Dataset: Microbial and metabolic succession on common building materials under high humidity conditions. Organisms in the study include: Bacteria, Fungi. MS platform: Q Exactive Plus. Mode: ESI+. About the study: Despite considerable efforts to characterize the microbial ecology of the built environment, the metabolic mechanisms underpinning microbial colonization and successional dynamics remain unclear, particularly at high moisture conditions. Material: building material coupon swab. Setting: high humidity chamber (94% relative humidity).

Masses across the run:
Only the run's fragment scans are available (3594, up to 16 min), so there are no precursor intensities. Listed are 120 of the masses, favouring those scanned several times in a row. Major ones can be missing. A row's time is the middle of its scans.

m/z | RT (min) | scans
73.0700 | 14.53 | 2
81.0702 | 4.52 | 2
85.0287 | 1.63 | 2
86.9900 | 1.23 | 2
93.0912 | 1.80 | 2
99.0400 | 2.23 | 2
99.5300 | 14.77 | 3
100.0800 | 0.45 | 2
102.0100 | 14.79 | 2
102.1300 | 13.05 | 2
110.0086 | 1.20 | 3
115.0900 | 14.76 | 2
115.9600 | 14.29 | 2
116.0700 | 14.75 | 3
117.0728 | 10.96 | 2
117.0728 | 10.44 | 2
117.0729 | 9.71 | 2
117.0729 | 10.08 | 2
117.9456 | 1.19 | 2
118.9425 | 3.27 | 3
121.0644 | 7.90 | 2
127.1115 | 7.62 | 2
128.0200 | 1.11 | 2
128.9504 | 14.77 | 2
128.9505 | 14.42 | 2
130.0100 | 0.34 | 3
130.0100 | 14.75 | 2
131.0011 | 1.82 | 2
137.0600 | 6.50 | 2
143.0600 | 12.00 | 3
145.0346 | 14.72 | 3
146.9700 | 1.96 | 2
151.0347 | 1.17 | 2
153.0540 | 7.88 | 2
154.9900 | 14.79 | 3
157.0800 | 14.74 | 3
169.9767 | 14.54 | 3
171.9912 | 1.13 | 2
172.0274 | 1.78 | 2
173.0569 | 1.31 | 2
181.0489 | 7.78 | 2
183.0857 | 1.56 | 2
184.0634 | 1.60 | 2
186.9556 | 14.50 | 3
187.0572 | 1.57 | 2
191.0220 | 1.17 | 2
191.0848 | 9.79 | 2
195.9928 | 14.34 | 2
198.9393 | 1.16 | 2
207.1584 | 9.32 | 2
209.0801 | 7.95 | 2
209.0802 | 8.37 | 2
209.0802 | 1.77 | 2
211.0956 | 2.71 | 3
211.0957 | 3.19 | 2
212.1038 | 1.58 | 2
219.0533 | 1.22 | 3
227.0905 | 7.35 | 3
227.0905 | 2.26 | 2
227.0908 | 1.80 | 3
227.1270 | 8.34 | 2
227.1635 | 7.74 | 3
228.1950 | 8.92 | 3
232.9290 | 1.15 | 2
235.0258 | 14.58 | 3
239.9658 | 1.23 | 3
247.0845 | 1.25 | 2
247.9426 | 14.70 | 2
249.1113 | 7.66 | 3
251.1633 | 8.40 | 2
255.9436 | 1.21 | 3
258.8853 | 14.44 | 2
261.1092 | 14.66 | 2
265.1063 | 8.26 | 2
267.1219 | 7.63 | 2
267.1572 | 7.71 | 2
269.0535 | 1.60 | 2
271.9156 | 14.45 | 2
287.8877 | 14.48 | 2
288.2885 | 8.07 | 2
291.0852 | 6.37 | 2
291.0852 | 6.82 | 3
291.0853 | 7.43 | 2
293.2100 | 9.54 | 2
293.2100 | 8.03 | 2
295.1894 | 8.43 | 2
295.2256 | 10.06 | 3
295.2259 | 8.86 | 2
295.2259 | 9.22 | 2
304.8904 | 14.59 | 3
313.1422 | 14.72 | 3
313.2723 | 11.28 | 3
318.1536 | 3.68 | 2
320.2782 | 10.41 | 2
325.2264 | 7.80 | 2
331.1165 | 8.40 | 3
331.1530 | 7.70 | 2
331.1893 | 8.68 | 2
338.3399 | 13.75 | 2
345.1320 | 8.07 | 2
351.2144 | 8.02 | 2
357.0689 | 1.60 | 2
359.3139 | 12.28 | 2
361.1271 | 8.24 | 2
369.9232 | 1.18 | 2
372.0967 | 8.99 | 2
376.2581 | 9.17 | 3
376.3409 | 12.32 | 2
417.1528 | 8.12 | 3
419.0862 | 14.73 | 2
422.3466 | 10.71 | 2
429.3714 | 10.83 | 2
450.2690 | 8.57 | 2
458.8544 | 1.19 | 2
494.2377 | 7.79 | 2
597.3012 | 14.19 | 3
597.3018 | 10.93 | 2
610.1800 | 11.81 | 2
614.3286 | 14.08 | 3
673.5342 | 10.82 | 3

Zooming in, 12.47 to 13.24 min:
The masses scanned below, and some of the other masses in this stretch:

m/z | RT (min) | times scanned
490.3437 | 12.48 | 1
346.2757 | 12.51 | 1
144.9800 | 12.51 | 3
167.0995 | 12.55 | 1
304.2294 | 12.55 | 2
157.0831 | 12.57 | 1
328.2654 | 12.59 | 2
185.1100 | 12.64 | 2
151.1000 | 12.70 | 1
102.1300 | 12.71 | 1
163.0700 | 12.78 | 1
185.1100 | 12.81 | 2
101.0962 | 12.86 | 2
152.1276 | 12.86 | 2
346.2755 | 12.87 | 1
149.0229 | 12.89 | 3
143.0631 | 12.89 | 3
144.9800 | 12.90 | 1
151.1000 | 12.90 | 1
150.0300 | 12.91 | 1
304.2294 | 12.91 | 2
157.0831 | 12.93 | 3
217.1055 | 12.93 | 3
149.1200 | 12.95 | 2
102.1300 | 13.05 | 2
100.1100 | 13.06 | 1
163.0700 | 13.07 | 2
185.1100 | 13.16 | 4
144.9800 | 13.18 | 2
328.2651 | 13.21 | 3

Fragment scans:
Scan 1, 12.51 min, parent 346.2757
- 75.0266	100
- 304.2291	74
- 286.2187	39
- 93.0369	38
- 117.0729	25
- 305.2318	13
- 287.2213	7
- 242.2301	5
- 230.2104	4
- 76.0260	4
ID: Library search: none. Formula candidates: C19H40NO2S+, score 0.11. Neutral losses: C3H6 to 304.2291.

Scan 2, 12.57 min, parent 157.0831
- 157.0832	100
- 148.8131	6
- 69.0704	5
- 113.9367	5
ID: Ion formula C6H14NaO3+; adduct and structure open. This ion alone may not settle the call.

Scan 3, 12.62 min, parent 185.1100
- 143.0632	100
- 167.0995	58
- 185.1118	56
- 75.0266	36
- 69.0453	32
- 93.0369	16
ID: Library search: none. Formula: undetermined. Neutral losses: H2O to 167.0995, C3H6 to 143.0632. Fragments with one fitting formula: 69.0453 C3H5N2+.

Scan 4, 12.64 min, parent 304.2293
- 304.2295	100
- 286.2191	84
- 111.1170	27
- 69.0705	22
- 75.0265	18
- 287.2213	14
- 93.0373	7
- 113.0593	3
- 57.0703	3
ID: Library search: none. Formula candidates: C16H34NO2S+, score 0.58. The first would be C16H33NO2S as [M+H]+. Under C16H34NO2S+: assigned product ions: 286.2191 C16H32NOS+, 111.1170 C8H15+, 93.0373 C3H9OS+, 75.0265 C3H7S+, 69.0705 C5H9+. Neutral losses: H2O to 286.2191.

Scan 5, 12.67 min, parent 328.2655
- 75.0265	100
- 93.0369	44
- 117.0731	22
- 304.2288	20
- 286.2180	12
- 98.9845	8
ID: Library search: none. Formula candidates: C19H38NOS+, score 0.43. Neutral losses: C3H6 to 286.2180.

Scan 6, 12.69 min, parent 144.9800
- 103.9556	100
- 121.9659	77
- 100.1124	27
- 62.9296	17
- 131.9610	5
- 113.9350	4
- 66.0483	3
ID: Reads as inorganic or metal-containing ion. (p = 0.80)

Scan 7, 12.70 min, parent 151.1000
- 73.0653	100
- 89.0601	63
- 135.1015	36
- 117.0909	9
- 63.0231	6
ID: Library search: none. Formula: undetermined.

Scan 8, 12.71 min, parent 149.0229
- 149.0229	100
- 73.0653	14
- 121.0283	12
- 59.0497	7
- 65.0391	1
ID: Ion formula C8H5O3+; adduct and structure open.

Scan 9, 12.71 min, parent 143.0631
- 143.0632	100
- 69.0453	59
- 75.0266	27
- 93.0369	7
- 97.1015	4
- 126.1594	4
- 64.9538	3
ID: C6H11N2S+; most likely C6H10N2S as [M+H]+. No structure assigned. (p = 0.90).
Fragment ions: 69.0453 = C3H5N2+ (loss of C3H6S); 75.0266 = C3H7S+ (loss of C3H4N2); 143.0632 = precursor

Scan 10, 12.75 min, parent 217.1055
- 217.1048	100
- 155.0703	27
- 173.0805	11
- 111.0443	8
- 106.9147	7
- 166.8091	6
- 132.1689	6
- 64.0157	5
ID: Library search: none. Formula candidates: C10H17O5+, score 0.25. Fragments with one fitting formula: 155.0703 C8H11O3+, 111.0443 C6H7O2+.

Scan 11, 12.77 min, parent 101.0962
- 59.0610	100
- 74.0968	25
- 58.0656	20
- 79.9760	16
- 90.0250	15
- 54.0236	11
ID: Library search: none. Formula: undetermined. Fragments with one fitting formula: 59.0610 C2H7N2+, 58.0656 C3H8N+.

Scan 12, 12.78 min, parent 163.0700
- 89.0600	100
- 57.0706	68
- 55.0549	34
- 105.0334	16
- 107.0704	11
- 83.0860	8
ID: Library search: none. Formula candidates: C5H11N2O4+, score 0.34. Fragments with one fitting formula: 107.0704 C4H11O3+, 89.0600 C4H9O2+.

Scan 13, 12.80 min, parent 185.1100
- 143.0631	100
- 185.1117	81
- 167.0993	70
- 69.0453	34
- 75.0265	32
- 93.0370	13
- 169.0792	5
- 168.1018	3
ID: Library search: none. Formula: undetermined. Neutral losses: H2O to 167.0993, C3H6 to 143.0631. Fragments with one fitting formula: 69.0453 C3H5N2+.

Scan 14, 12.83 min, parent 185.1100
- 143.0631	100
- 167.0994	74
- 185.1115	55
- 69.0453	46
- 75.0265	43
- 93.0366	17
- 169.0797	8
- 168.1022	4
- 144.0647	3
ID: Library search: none. Formula: undetermined. Neutral losses: H2O to 167.0994, C3H6 to 143.0631. Fragments with one fitting formula: 69.0453 C3H5N2+.

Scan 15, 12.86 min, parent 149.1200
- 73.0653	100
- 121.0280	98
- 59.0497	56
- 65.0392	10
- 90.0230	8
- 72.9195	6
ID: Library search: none. Formula: undetermined.

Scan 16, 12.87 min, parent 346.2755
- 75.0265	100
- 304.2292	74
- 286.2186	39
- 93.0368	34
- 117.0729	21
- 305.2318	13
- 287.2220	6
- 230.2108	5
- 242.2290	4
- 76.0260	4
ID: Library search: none. Formula candidates: C19H40NO2S+, score 0.11. Neutral losses: C3H6 to 304.2292.

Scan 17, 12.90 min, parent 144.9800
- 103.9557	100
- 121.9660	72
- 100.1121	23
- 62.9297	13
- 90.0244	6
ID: Reads as inorganic or metal-containing ion. (p = 0.80)

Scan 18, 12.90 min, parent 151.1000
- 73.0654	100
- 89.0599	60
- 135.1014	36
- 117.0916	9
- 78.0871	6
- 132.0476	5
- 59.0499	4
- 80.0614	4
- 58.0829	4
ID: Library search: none. Formula: undetermined.

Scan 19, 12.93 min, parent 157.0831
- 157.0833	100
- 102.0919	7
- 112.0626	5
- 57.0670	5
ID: Ion formula C6H14NaO3+; adduct and structure open. This ion alone may not settle the call.

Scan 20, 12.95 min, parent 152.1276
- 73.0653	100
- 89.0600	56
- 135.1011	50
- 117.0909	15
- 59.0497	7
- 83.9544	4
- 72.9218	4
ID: [M+NH4]+ of C6H14O3, probably 2-(2-Ethoxyethoxy)ethanol, CCOCCOCCO. (p = 0.81). Class: Organooxygen compounds.
Ranked candidates for C6H14O3 [M+NH4]+: 2-(2-Ethoxyethoxy)ethanol, CCOCCOCCO, p=0.81; not listed, p=0.19
Fragment ions: 59.0497 = C3H7O+; 73.0653 = C4H9O+; 89.0600 = C4H9O2+; 117.0909 = C6H13O2+ (loss of H2O + NH3); 135.1011 = C6H15O3+ (loss of NH3)

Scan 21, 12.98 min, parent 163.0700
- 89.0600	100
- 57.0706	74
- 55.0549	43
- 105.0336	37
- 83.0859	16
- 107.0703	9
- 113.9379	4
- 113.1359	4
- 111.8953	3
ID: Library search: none. Formula candidates: C5H11N2O4+, score 0.31. Fragments with one fitting formula: 107.0703 C4H11O3+, 89.0600 C4H9O2+.

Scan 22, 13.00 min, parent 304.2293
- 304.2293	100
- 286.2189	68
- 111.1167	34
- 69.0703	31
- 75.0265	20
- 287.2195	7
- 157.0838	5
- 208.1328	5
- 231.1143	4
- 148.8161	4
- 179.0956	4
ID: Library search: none. Formula candidates: C16H34NO2S+, score 0.45. Neutral losses: H2O to 286.2189. Fragments with one fitting formula: 111.1167 C8H15+, 69.0703 C5H9+.

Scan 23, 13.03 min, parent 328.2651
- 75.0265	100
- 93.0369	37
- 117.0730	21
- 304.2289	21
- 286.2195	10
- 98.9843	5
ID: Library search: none. Formula candidates: C19H38NOS+, score 0.12. Neutral losses: C3H6 to 286.2195.

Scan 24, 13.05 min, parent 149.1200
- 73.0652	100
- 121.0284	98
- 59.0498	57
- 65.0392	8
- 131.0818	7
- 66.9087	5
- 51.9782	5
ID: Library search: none. Formula: undetermined.

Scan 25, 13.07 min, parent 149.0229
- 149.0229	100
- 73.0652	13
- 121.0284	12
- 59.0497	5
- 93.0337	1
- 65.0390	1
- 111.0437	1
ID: Ion formula C8H5O3+; adduct and structure open.

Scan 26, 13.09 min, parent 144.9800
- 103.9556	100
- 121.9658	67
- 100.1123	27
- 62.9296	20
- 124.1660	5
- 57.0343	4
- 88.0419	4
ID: Reads as inorganic or metal-containing ion. (p = 0.80)

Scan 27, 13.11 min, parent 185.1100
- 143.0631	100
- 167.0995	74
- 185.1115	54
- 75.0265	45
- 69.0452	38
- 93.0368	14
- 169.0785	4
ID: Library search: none. Formula: undetermined. Neutral losses: H2O to 167.0995, C3H6 to 143.0631. Fragments with one fitting formula: 69.0452 C3H5N2+.

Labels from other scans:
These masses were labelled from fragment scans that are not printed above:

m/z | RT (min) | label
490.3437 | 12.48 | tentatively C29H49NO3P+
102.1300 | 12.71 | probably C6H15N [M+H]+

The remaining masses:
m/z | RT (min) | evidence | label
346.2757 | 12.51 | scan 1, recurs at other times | unknown (perhaps background, or a peak's tail)
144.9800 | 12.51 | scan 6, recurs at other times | probably an inorganic or metal-containing ion (perhaps background, or a peak's tail)
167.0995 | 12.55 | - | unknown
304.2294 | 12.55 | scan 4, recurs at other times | unknown (perhaps background, or a peak's tail)
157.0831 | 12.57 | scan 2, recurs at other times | probably C6H14NaO3+ (perhaps background, or a peak's tail)
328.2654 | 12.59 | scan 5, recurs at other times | unknown (perhaps background, or a peak's tail)
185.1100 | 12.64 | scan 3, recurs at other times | unknown (perhaps background, or a peak's tail)
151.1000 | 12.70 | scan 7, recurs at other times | unknown (perhaps background, or a peak's tail)
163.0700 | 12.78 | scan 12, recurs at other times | unknown (perhaps background, or a peak's tail)
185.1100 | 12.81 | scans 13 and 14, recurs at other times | unknown (perhaps background, or a peak's tail)
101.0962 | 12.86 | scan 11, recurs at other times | unknown (perhaps background, or a peak's tail)
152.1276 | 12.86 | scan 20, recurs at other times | likely 2-(2-Ethoxyethoxy)ethanol, C6H14O3 [M+NH4]+, usually a lab contaminant (perhaps background, or a peak's tail)
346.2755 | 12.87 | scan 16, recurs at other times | unknown (perhaps background, or a peak's tail)
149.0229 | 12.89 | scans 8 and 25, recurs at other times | probably C8H5O3+ (perhaps background, or a peak's tail)
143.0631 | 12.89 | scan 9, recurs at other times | probably C6H10N2S [M+H]+ (perhaps background, or a peak's tail)
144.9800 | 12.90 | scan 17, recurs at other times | probably an inorganic or metal-containing ion (perhaps background, or a peak's tail)
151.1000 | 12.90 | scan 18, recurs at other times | unknown (perhaps background, or a peak's tail)
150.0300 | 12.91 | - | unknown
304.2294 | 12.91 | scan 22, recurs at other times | unknown (perhaps background, or a peak's tail)
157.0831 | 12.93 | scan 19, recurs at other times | probably C6H14NaO3+ (perhaps background, or a peak's tail)
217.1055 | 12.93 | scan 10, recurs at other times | unknown (perhaps background, or a peak's tail)
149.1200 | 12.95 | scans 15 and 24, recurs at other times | unknown (perhaps background, or a peak's tail)
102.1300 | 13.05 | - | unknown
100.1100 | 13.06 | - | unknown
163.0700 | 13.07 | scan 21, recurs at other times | unknown (perhaps background, or a peak's tail)
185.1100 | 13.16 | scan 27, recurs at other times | unknown (perhaps background, or a peak's tail)
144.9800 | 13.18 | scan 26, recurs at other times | probably an inorganic or metal-containing ion (perhaps background, or a peak's tail)
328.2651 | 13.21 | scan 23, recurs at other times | unknown (perhaps background, or a peak's tail)